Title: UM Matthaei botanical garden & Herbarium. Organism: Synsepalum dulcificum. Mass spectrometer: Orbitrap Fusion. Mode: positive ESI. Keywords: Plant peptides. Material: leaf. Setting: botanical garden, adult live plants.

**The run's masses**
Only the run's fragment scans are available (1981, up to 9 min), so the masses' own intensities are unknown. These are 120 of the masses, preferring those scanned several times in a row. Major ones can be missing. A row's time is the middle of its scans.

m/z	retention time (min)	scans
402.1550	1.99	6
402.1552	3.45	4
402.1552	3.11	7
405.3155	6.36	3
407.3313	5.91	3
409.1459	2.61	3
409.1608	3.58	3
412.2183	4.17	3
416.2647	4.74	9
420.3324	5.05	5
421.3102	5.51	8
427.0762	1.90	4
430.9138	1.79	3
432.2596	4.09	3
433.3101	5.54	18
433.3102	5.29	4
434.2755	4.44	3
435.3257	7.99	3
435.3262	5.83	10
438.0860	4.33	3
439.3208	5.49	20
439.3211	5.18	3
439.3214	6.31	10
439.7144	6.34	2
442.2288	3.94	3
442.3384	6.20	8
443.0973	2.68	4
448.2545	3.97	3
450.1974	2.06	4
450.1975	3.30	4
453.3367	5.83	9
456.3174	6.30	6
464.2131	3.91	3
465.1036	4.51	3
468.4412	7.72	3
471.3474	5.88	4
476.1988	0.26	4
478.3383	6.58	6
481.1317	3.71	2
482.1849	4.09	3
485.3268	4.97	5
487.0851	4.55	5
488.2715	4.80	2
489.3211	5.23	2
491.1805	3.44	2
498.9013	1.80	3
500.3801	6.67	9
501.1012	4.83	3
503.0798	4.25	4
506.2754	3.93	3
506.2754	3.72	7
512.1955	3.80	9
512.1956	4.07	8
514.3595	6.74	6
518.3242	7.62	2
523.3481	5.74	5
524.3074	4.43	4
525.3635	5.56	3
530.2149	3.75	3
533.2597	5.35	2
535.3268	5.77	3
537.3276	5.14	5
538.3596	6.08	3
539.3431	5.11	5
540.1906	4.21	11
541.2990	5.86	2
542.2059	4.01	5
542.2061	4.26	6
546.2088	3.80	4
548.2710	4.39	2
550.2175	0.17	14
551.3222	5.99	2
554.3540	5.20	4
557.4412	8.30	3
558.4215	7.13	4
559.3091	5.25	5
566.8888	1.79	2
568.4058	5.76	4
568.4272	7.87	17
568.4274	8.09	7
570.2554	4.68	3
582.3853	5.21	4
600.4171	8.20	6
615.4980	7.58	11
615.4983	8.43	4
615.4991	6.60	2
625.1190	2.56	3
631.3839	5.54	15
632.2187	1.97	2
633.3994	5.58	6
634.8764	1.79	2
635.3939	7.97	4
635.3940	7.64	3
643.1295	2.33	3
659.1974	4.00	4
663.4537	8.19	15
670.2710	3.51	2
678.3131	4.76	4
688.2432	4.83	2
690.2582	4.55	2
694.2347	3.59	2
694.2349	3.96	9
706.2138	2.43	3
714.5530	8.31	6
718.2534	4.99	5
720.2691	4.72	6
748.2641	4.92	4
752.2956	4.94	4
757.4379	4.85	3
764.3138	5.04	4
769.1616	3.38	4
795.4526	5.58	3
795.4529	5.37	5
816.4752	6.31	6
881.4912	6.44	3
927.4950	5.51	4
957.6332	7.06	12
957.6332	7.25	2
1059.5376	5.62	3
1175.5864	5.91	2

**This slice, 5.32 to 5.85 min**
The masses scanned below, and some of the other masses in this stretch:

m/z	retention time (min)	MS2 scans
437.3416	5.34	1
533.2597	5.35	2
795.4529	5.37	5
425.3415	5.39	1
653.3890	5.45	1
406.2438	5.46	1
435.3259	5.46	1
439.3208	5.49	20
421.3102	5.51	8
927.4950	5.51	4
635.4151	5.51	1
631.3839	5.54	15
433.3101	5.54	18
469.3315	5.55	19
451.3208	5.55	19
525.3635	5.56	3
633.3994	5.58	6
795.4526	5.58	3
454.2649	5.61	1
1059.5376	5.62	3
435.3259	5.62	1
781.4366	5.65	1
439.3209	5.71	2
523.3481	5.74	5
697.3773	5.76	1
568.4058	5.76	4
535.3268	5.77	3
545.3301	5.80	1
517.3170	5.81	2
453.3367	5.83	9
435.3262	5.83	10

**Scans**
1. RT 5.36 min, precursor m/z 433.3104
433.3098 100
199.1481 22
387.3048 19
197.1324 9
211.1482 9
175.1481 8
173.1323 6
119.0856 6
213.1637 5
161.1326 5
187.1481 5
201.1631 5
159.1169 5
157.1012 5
Ion formula C30H41O2+; adduct and structure open.
Peaks:
- 119.0856 = C9H11+
- 157.1012 = C12H13+
- 159.1169 = C12H15+
- 161.1326 = C12H17+
- 173.1323 = C13H17+
- 175.1481 = C13H19+
- 187.1481 = C14H19+
- 197.1324 = C15H17+
- 199.1481 = C15H19+
- 201.1631 = C15H21+
- 211.1482 = C16H19+
- 213.1637 = C16H21+
- 387.3048 = C29H39+ (loss of CH2O2)
- 433.3098 = C30H41O2+ (precursor)

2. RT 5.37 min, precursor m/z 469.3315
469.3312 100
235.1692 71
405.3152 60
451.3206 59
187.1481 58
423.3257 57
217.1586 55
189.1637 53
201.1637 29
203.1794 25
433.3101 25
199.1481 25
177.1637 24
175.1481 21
Ion formula C30H45O4+; adduct and structure open. Class: Prenol lipids.
Peaks:
- 175.1481 = C13H19+
- 177.1637 = C13H21+
- 187.1481 = C14H19+
- 189.1637 = C14H21+
- 199.1481 = C15H19+
- 201.1637 = C15H21+
- 203.1794 = C15H23+
- 217.1586 = C15H21O+
- 235.1692 = C15H23O2+
- 405.3152 = C29H41O+ (loss of CH2O2 + H2O)
- 423.3257 = C29H43O2+ (loss of CH2O2)
- 433.3101 = C30H41O2+ (loss of 2 H2O)
- 451.3206 = C30H43O3+ (loss of H2O)
- 469.3312 = C30H45O4+ (precursor)

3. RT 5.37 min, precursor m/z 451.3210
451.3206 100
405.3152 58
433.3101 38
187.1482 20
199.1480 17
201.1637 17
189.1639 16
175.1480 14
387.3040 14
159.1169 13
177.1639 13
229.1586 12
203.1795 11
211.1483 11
C30H42O3, [M+H]+: Dysolenticin B or an isomer (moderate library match). CC(C)=CC1C=C(C2CCC3(C)C4=CCC5C(C)(C)C(=O)CCC5(C)C4CCC23C)C(=O)O1. Class: Lipids and lipid-like molecules / Prenol lipids.
Peaks:
- 159.1169 = C12H15+
- 175.1480 = C13H19+
- 177.1639 = C13H21+
- 187.1482 = C14H19+
- 189.1639 = C14H21+
- 199.1480 = C15H19+
- 201.1637 = C15H21+
- 203.1795 = C15H23+
- 211.1483 = C16H19+
- 229.1586 = C16H21O+
- 387.3040 = C29H39+ (loss of CH2O2 + H2O)
- 405.3152 = C29H41O+ (loss of CH2O2)
- 433.3101 = C30H41O2+ (loss of H2O)
- 451.3206 = C30H43O3+ (precursor)

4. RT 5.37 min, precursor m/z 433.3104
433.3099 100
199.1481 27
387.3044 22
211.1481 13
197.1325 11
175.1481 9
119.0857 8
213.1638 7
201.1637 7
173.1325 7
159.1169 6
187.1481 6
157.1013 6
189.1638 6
Ion formula C30H41O2+; adduct and structure open.
Peaks:
- 119.0857 = C9H11+
- 157.1013 = C12H13+
- 159.1169 = C12H15+
- 173.1325 = C13H17+
- 175.1481 = C13H19+
- 187.1481 = C14H19+
- 189.1638 = C14H21+
- 197.1325 = C15H17+
- 199.1481 = C15H19+
- 201.1637 = C15H21+
- 211.1481 = C16H19+
- 213.1638 = C16H21+
- 387.3044 = C29H39+ (loss of CH2O2)
- 433.3099 = C30H41O2+ (precursor)

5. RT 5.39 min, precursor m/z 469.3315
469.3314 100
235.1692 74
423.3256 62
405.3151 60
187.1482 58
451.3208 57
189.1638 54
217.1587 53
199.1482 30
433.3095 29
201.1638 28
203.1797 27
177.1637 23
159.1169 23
Ion formula C30H45O4+; adduct and structure open. Class: Prenol lipids.
Peaks:
- 159.1169 = C12H15+
- 177.1637 = C13H21+
- 187.1482 = C14H19+
- 189.1638 = C14H21+
- 199.1482 = C15H19+
- 201.1638 = C15H21+
- 203.1797 = C15H23+
- 217.1587 = C15H21O+
- 235.1692 = C15H23O2+
- 405.3151 = C29H41O+ (loss of CH2O2 + H2O)
- 423.3256 = C29H43O2+ (loss of CH2O2)
- 433.3095 = C30H41O2+ (loss of 2 H2O)
- 451.3208 = C30H43O3+ (loss of H2O)
- 469.3314 = C30H45O4+ (precursor)

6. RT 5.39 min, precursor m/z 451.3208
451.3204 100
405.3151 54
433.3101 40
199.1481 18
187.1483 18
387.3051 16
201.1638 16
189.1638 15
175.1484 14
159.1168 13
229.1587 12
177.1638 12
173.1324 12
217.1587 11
[M+H]+ of C30H42O3. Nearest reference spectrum Dysolenticin B, CC(C)=CC1C=C(C2CCC3(C)C4=CCC5C(C)(C)C(=O)CCC5(C)C4CCC23C)C(=O)O1; the fit is partial, so an isomer is as likely. Compound class: Prenol lipids.
Peaks:
- 159.1168 = C12H15+
- 173.1324 = C13H17+
- 175.1484 = C13H19+
- 177.1638 = C13H21+
- 187.1483 = C14H19+
- 189.1638 = C14H21+
- 199.1481 = C15H19+
- 201.1638 = C15H21+
- 217.1587 = C15H21O+
- 229.1587 = C16H21O+
- 387.3051 = C29H39+ (loss of CH2O2 + H2O)
- 405.3151 = C29H41O+ (loss of CH2O2)
- 433.3101 = C30H41O2+ (loss of H2O)
- 451.3204 = C30H43O3+ (precursor)

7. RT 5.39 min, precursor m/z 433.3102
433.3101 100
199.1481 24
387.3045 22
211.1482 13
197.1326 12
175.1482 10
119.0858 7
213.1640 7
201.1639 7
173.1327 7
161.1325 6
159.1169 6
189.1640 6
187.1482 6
Ion formula C30H41O2+; adduct and structure open.
Peaks:
- 119.0858 = C9H11+
- 159.1169 = C12H15+
- 161.1325 = C12H17+
- 173.1327 = C13H17+
- 175.1482 = C13H19+
- 187.1482 = C14H19+
- 189.1640 = C14H21+
- 197.1326 = C15H17+
- 199.1481 = C15H19+
- 201.1639 = C15H21+
- 211.1482 = C16H19+
- 213.1640 = C16H21+
- 387.3045 = C29H39+ (loss of CH2O2)
- 433.3101 = C30H41O2+ (precursor)

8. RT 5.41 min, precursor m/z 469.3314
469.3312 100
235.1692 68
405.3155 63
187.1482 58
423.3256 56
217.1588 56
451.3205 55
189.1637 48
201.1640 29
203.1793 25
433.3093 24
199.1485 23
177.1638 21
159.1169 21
Ion formula C30H45O4+; adduct and structure open. Class: Prenol lipids.
Peaks:
- 159.1169 = C12H15+
- 177.1638 = C13H21+
- 187.1482 = C14H19+
- 189.1637 = C14H21+
- 199.1485 = C15H19+
- 201.1640 = C15H21+
- 203.1793 = C15H23+
- 217.1588 = C15H21O+
- 235.1692 = C15H23O2+
- 405.3155 = C29H41O+ (loss of CH2O2 + H2O)
- 423.3256 = C29H43O2+ (loss of CH2O2)
- 433.3093 = C30H41O2+ (loss of 2 H2O)
- 451.3205 = C30H43O3+ (loss of H2O)
- 469.3312 = C30H45O4+ (precursor)

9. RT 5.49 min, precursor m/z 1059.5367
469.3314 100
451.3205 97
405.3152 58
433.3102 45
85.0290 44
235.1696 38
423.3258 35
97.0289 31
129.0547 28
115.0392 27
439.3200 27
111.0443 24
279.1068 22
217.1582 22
Ion formula C52H83O22+; adduct and structure open. Class: Prenol lipids.
Peaks:
- 85.0290 = C4H5O2+
- 97.0289 = C5H5O2+
- 111.0443 = C6H7O2+
- 115.0392 = C5H7O3+
- 129.0547 = C6H9O3+
- 217.1582 = C15H21O+
- 235.1696 = C15H23O2+
- 279.1068 = C11H19O8+
- 405.3152 = C29H41O+
- 423.3258 = C29H43O2+
- 433.3102 = C30H41O2+
- 439.3200 = C29H43O3+
- 451.3205 = C30H43O3+
- 469.3314 = C30H45O4+

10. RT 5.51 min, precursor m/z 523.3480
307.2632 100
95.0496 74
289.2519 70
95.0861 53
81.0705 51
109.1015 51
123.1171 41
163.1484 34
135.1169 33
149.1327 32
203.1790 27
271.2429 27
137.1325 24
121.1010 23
Small ions: 163.1484 C12H19+, 149.1327 C11H17+, 137.1325 C10H17+, 135.1169 C10H15+, 123.1171 C9H15+, 121.1010 C9H13+, 109.1015 C8H13+, 95.0861 C7H11+, 95.0496 C6H7O+, 81.0705 C6H9+.

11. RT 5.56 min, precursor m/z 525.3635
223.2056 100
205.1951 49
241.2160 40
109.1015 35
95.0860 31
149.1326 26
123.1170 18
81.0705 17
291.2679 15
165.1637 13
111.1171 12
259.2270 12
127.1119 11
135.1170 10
Ion formula probably C26H53O10+.
Peaks:
- 81.0705 = C6H9+
- 95.0860 = C7H11+
- 109.1015 = C8H13+
- 111.1171 = C8H15+
- 123.1170 = C9H15+
- 127.1119 = C8H15O+
- 135.1170 = C10H15+
- 149.1326 = C11H17+
- 165.1637 = C12H21+
- 205.1951 = C15H25+
- 223.2056 = C15H27O+
- 241.2160 = C15H29O2+
- 259.2270 = C15H31O3+

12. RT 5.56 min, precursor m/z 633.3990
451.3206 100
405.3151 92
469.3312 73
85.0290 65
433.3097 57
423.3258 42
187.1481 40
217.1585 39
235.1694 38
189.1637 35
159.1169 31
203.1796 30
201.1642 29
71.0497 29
Likely formula C36H56O9 ([M+H]+, ion C36H57O9+).
Peaks:
- 71.0497 = C4H7O+
- 85.0290 = C4H5O2+
- 159.1169 = C12H15+
- 187.1481 = C14H19+
- 189.1637 = C14H21+
- 201.1642 = C15H21+
- 203.1796 = C15H23+
- 217.1585 = C15H21O+
- 235.1694 = C15H23O2+
- 405.3151 = C29H41O+
- 423.3258 = C29H43O2+
- 451.3206 = C30H43O3+
- 469.3312 = C30H45O4+

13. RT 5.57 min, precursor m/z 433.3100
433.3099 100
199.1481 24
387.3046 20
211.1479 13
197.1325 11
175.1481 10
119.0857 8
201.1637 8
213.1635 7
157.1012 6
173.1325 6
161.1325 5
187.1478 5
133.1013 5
Ion formula C30H41O2+; adduct and structure open.
Peaks:
- 119.0857 = C9H11+
- 133.1013 = C10H13+
- 157.1012 = C12H13+
- 161.1325 = C12H17+
- 173.1325 = C13H17+
- 175.1481 = C13H19+
- 187.1478 = C14H19+
- 197.1325 = C15H17+
- 199.1481 = C15H19+
- 201.1637 = C15H21+
- 211.1479 = C16H19+
- 213.1635 = C16H21+
- 387.3046 = C29H39+ (loss of CH2O2)
- 433.3099 = C30H41O2+ (precursor)

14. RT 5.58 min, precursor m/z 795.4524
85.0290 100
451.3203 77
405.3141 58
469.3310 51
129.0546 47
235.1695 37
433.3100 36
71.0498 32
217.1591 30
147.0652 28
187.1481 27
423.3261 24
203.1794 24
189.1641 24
Likely formula C42H66O14 ([M+H]+, ion C42H67O14+).
Peaks:
- 71.0498 = C4H7O+
- 85.0290 = C4H5O2+
- 129.0546 = C6H9O3+
- 147.0652 = C6H11O4+
- 187.1481 = C14H19+
- 189.1641 = C14H21+
- 203.1794 = C15H23+
- 217.1591 = C15H21O+
- 235.1695 = C15H23O2+
- 423.3261 = C29H43O2+
- 433.3100 = C30H41O2+
- 451.3203 = C30H43O3+
- 469.3310 = C30H45O4+

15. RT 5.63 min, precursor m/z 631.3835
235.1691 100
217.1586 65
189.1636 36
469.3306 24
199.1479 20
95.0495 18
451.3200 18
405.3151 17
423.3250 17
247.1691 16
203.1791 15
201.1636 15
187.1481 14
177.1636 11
Ion formula probably C36H55O9+.
Peaks:
- 95.0495 = C6H7O+
- 177.1636 = C13H21+
- 187.1481 = C14H19+
- 189.1636 = C14H21+
- 199.1479 = C15H19+
- 201.1636 = C15H21+
- 203.1791 = C15H23+
- 217.1586 = C15H21O+
- 235.1691 = C15H23O2+
- 247.1691 = C16H23O2+
- 405.3151 = C29H41O+
- 423.3250 = C29H43O2+
- 451.3200 = C30H43O3+
- 469.3306 = C30H45O4+

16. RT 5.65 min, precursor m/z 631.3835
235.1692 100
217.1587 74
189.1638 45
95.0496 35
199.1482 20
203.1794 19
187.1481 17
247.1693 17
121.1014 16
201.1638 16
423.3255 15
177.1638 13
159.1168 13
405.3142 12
Ion formula probably C36H55O9+.
Peaks:
- 95.0496 = C6H7O+
- 121.1014 = C9H13+
- 159.1168 = C12H15+
- 177.1638 = C13H21+
- 187.1481 = C14H19+
- 189.1638 = C14H21+
- 199.1482 = C15H19+
- 201.1638 = C15H21+
- 203.1794 = C15H23+
- 217.1587 = C15H21O+
- 235.1692 = C15H23O2+
- 247.1693 = C16H23O2+
- 405.3142 = C29H41O+
- 423.3255 = C29H43O2+

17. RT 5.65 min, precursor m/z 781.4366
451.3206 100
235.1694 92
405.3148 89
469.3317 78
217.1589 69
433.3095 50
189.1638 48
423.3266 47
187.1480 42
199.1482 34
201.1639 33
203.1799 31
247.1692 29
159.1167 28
Likely formula C41H64O14 ([M+H]+, ion C41H65O14+). Class: Prenol lipids.
Peaks:
- 159.1167 = C12H15+
- 187.1480 = C14H19+
- 189.1638 = C14H21+
- 199.1482 = C15H19+
- 201.1639 = C15H21+
- 203.1799 = C15H23+
- 217.1589 = C15H21O+
- 235.1694 = C15H23O2+
- 247.1692 = C16H23O2+
- 405.3148 = C29H41O+
- 423.3266 = C29H43O2+
- 433.3095 = C30H41O2+
- 451.3206 = C30H43O3+
- 469.3317 = C30H45O4+

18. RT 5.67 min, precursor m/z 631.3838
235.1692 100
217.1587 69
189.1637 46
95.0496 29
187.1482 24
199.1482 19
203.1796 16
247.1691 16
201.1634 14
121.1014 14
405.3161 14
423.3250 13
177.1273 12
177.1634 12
Ion formula probably C36H55O9+.
Peaks:
- 95.0496 = C6H7O+
- 121.1014 = C9H13+
- 177.1273 = C12H17O+
- 177.1634 = C13H21+
- 187.1482 = C14H19+
- 189.1637 = C14H21+
- 199.1482 = C15H19+
- 201.1634 = C15H21+
- 203.1796 = C15H23+
- 217.1587 = C15H21O+
- 235.1692 = C15H23O2+
- 247.1691 = C16H23O2+
- 405.3161 = C29H41O+
- 423.3250 = C29H43O2+

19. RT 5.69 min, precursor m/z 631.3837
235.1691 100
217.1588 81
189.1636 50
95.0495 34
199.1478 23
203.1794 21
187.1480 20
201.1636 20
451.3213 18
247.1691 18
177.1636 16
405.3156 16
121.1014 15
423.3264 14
Ion formula probably C36H55O9+.
Peaks:
- 95.0495 = C6H7O+
- 121.1014 = C9H13+
- 177.1636 = C13H21+
- 187.1480 = C14H19+
- 189.1636 = C14H21+
- 199.1478 = C15H19+
- 201.1636 = C15H21+
- 203.1794 = C15H23+
- 217.1588 = C15H21O+
- 235.1691 = C15H23O2+
- 247.1691 = C16H23O2+
- 405.3156 = C29H41O+
- 423.3264 = C29H43O2+
- 451.3213 = C30H43O3+

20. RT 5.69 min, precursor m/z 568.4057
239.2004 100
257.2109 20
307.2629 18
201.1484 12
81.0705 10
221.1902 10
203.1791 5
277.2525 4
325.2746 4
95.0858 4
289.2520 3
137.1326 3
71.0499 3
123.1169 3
Ranked ion formulas (unconfirmed): C28H58NO10+ 0.62. If right, neutral C28H54O10, [M+NH4]+. Under C28H58NO10+: peaks explained: 307.2629 C20H35O2+, 277.2525 C19H33O+, 257.2109 C15H29O3+, 239.2004 C15H27O2+, 221.1902 C15H25O+, 203.1791 C15H23+, 201.1484 C11H21O3+, 81.0705 C6H9+.

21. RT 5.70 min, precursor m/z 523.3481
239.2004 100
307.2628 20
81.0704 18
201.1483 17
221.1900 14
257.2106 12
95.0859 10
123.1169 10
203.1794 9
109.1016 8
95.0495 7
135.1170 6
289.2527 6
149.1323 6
Ion formula probably C26H51O10+.
Peaks:
- 81.0704 = C6H9+
- 95.0495 = C6H7O+
- 95.0859 = C7H11+
- 109.1016 = C8H13+
- 123.1169 = C9H15+
- 135.1170 = C10H15+
- 149.1323 = C11H17+
- 201.1483 = C11H21O3+
- 203.1794 = C15H23+
- 221.1900 = C15H25O+
- 239.2004 = C15H27O2+
- 257.2106 = C15H29O3+

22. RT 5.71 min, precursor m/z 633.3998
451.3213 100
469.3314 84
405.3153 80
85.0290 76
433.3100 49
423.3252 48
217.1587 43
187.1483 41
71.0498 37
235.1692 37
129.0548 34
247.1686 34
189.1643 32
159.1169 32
Likely formula C36H56O9 ([M+H]+, ion C36H57O9+).
Peaks:
- 71.0498 = C4H7O+
- 85.0290 = C4H5O2+
- 129.0548 = C6H9O3+
- 159.1169 = C12H15+
- 187.1483 = C14H19+
- 189.1643 = C14H21+
- 217.1587 = C15H21O+
- 235.1692 = C15H23O2+
- 247.1686 = C16H23O2+
- 405.3153 = C29H41O+
- 423.3252 = C29H43O2+
- 451.3213 = C30H43O3+
- 469.3314 = C30H45O4+

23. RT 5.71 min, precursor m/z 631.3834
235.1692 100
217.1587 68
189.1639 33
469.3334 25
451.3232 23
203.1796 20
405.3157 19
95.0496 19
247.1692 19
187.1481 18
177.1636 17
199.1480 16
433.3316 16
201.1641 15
Ion formula probably C36H55O9+.
Peaks:
- 95.0496 = C6H7O+
- 177.1636 = C13H21+
- 187.1481 = C14H19+
- 189.1639 = C14H21+
- 199.1480 = C15H19+
- 201.1641 = C15H21+
- 203.1796 = C15H23+
- 217.1587 = C15H21O+
- 235.1692 = C15H23O2+
- 247.1692 = C16H23O2+
- 405.3157 = C29H41O+
- 433.3316 = C27H45O4+
- 469.3334 = C30H45O4+

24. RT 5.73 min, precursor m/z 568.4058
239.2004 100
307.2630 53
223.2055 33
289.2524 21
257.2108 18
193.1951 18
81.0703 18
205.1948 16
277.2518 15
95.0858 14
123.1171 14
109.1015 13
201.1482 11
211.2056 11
Small ions: 123.1171 C9H15+, 109.1015 C8H13+, 95.0858 C7H11+, 81.0703 C6H9+.

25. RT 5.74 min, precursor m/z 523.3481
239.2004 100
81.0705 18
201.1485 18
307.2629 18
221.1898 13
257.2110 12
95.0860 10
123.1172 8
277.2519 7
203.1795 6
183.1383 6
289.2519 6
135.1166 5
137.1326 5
Ion formula probably C26H51O10+.
Peaks:
- 81.0705 = C6H9+
- 95.0860 = C7H11+
- 123.1172 = C9H15+
- 135.1166 = C10H15+
- 137.1326 = C10H17+
- 183.1383 = C11H19O2+
- 201.1485 = C11H21O3+
- 203.1795 = C15H23+
- 221.1898 = C15H25O+
- 239.2004 = C15H27O2+
- 257.2110 = C15H29O3+

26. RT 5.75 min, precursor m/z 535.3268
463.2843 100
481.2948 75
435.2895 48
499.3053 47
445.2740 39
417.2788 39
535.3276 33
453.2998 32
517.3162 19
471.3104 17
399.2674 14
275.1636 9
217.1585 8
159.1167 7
Ion formula C30H47O8+; adduct and structure open.
Peaks:
- 159.1167 = C12H15+
- 217.1585 = C15H21O+
- 275.1636 = C17H23O3+
- 399.2674 = C29H35O+
- 417.2788 = C29H37O2+
- 435.2895 = C29H39O3+
- 445.2740 = C30H37O3+
- 453.2998 = C29H41O4+
- 463.2843 = C30H39O4+
- 471.3104 = C29H43O5+ (loss of CH2O2 + H2O)
- 481.2948 = C30H41O5+ (loss of 3 H2O)
- 499.3053 = C30H43O6+ (loss of 2 H2O)
- 517.3162 = C30H45O7+ (loss of H2O)
- 535.3276 = C30H47O8+ (precursor)

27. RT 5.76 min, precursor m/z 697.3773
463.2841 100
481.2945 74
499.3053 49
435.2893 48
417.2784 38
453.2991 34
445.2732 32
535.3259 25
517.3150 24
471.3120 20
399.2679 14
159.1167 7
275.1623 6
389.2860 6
Ion formula probably C36H57O13+. A better scan would help confirm this. Much of the strong signal is not assigned to this ion.

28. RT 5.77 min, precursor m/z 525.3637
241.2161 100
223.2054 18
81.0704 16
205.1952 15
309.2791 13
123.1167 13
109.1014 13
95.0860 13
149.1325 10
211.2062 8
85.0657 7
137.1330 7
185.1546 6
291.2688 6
Ion formula probably C26H53O10+.
Peaks:
- 81.0704 = C6H9+
- 85.0657 = C5H9O+
- 95.0860 = C7H11+
- 109.1014 = C8H13+
- 123.1167 = C9H15+
- 137.1330 = C10H17+
- 149.1325 = C11H17+
- 185.1546 = C11H21O2+
- 205.1952 = C15H25+
- 211.2062 = C14H27O+
- 223.2054 = C15H27O+
- 241.2161 = C15H29O2+

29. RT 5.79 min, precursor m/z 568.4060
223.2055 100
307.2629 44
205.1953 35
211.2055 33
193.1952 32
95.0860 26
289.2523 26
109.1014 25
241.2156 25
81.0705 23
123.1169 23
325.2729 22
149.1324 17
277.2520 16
Ranked ion formulas (unconfirmed): C28H58NO10+ 0.69. If right, neutral C28H54O10, [M+NH4]+. Under C28H58NO10+: fragment formulas: 307.2629 C20H35O2+, 289.2523 C20H33O+, 277.2520 C19H33O+, 241.2156 C15H29O2+, 223.2055 C15H27O+, 211.2055 C14H27O+, 205.1953 C15H25+, 193.1952 C14H25+, 149.1324 C11H17+, 123.1169 C9H15+, 109.1014 C8H13+, 95.0860 C7H11+, 81.0705 C6H9+.

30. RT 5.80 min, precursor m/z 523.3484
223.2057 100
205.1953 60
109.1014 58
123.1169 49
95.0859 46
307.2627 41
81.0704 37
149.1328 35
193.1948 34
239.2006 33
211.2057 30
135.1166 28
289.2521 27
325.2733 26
Ion formula probably C26H51O10+.
Peaks:
- 81.0704 = C6H9+
- 95.0859 = C7H11+
- 109.1014 = C8H13+
- 123.1169 = C9H15+
- 135.1166 = C10H15+
- 149.1328 = C11H17+
- 193.1948 = C14H25+
- 205.1953 = C15H25+
- 211.2057 = C14H27O+
- 223.2057 = C15H27O+
- 239.2006 = C15H27O2+
- 325.2733 = C20H37O3+
Structure candidates for C26H50O10 [M+H]+, most likely first:
- polysorbate 20, CCCCCCCCCCCC(=O)OCCOCC(OCCO)C1OCC(OCCO)C1OCCO 39%
- not listed 61%

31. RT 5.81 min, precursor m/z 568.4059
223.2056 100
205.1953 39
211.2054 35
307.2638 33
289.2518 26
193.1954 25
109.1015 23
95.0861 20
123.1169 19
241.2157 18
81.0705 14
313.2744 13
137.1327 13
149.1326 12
Small ions: 149.1326 C11H17+, 137.1327 C10H17+, 123.1169 C9H15+, 109.1015 C8H13+, 95.0861 C7H11+, 81.0705 C6H9+.

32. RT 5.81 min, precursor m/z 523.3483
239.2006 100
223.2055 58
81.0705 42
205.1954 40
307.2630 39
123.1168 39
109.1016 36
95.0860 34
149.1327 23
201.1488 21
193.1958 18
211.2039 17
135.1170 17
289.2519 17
Ion formula probably C26H51O10+.
Peaks:
- 81.0705 = C6H9+
- 95.0860 = C7H11+
- 109.1016 = C8H13+
- 123.1168 = C9H15+
- 135.1170 = C10H15+
- 149.1327 = C11H17+
- 193.1958 = C14H25+
- 201.1488 = C11H21O3+
- 205.1954 = C15H25+
- 223.2055 = C15H27O+
- 239.2006 = C15H27O2+

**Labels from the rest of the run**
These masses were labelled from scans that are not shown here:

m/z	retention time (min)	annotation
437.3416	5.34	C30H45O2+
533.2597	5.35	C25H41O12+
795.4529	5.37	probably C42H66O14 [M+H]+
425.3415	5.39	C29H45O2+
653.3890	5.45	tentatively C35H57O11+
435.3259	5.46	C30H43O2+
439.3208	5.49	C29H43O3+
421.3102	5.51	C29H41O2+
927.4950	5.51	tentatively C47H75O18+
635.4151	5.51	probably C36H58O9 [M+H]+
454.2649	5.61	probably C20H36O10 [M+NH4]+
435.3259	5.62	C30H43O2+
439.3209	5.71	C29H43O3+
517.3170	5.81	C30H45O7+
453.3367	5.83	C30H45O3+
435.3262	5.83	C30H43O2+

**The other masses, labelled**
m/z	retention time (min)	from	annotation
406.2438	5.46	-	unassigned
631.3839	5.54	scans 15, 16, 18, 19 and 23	tentatively C36H55O9+
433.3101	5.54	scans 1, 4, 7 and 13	C30H41O2+
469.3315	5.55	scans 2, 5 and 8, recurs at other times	C30H45O4+ (perhaps background, or a peak's tail)
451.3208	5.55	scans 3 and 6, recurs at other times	tentatively Dysolenticin B or an isomer, C30H42O3 [M+H]+ (perhaps background, or a peak's tail)
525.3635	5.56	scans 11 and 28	tentatively C26H53O10+
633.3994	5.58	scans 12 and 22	probably C36H56O9 [M+H]+
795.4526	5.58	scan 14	probably C42H66O14 [M+H]+
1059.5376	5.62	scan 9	C52H83O22+
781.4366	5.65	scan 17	probably C41H64O14 [M+H]+
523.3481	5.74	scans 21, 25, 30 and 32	tentatively C26H51O10+
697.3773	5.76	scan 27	tentatively C36H57O13+ (the spectrum may be mixed)
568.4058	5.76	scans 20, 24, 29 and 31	unassigned
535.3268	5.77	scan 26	C30H47O8+
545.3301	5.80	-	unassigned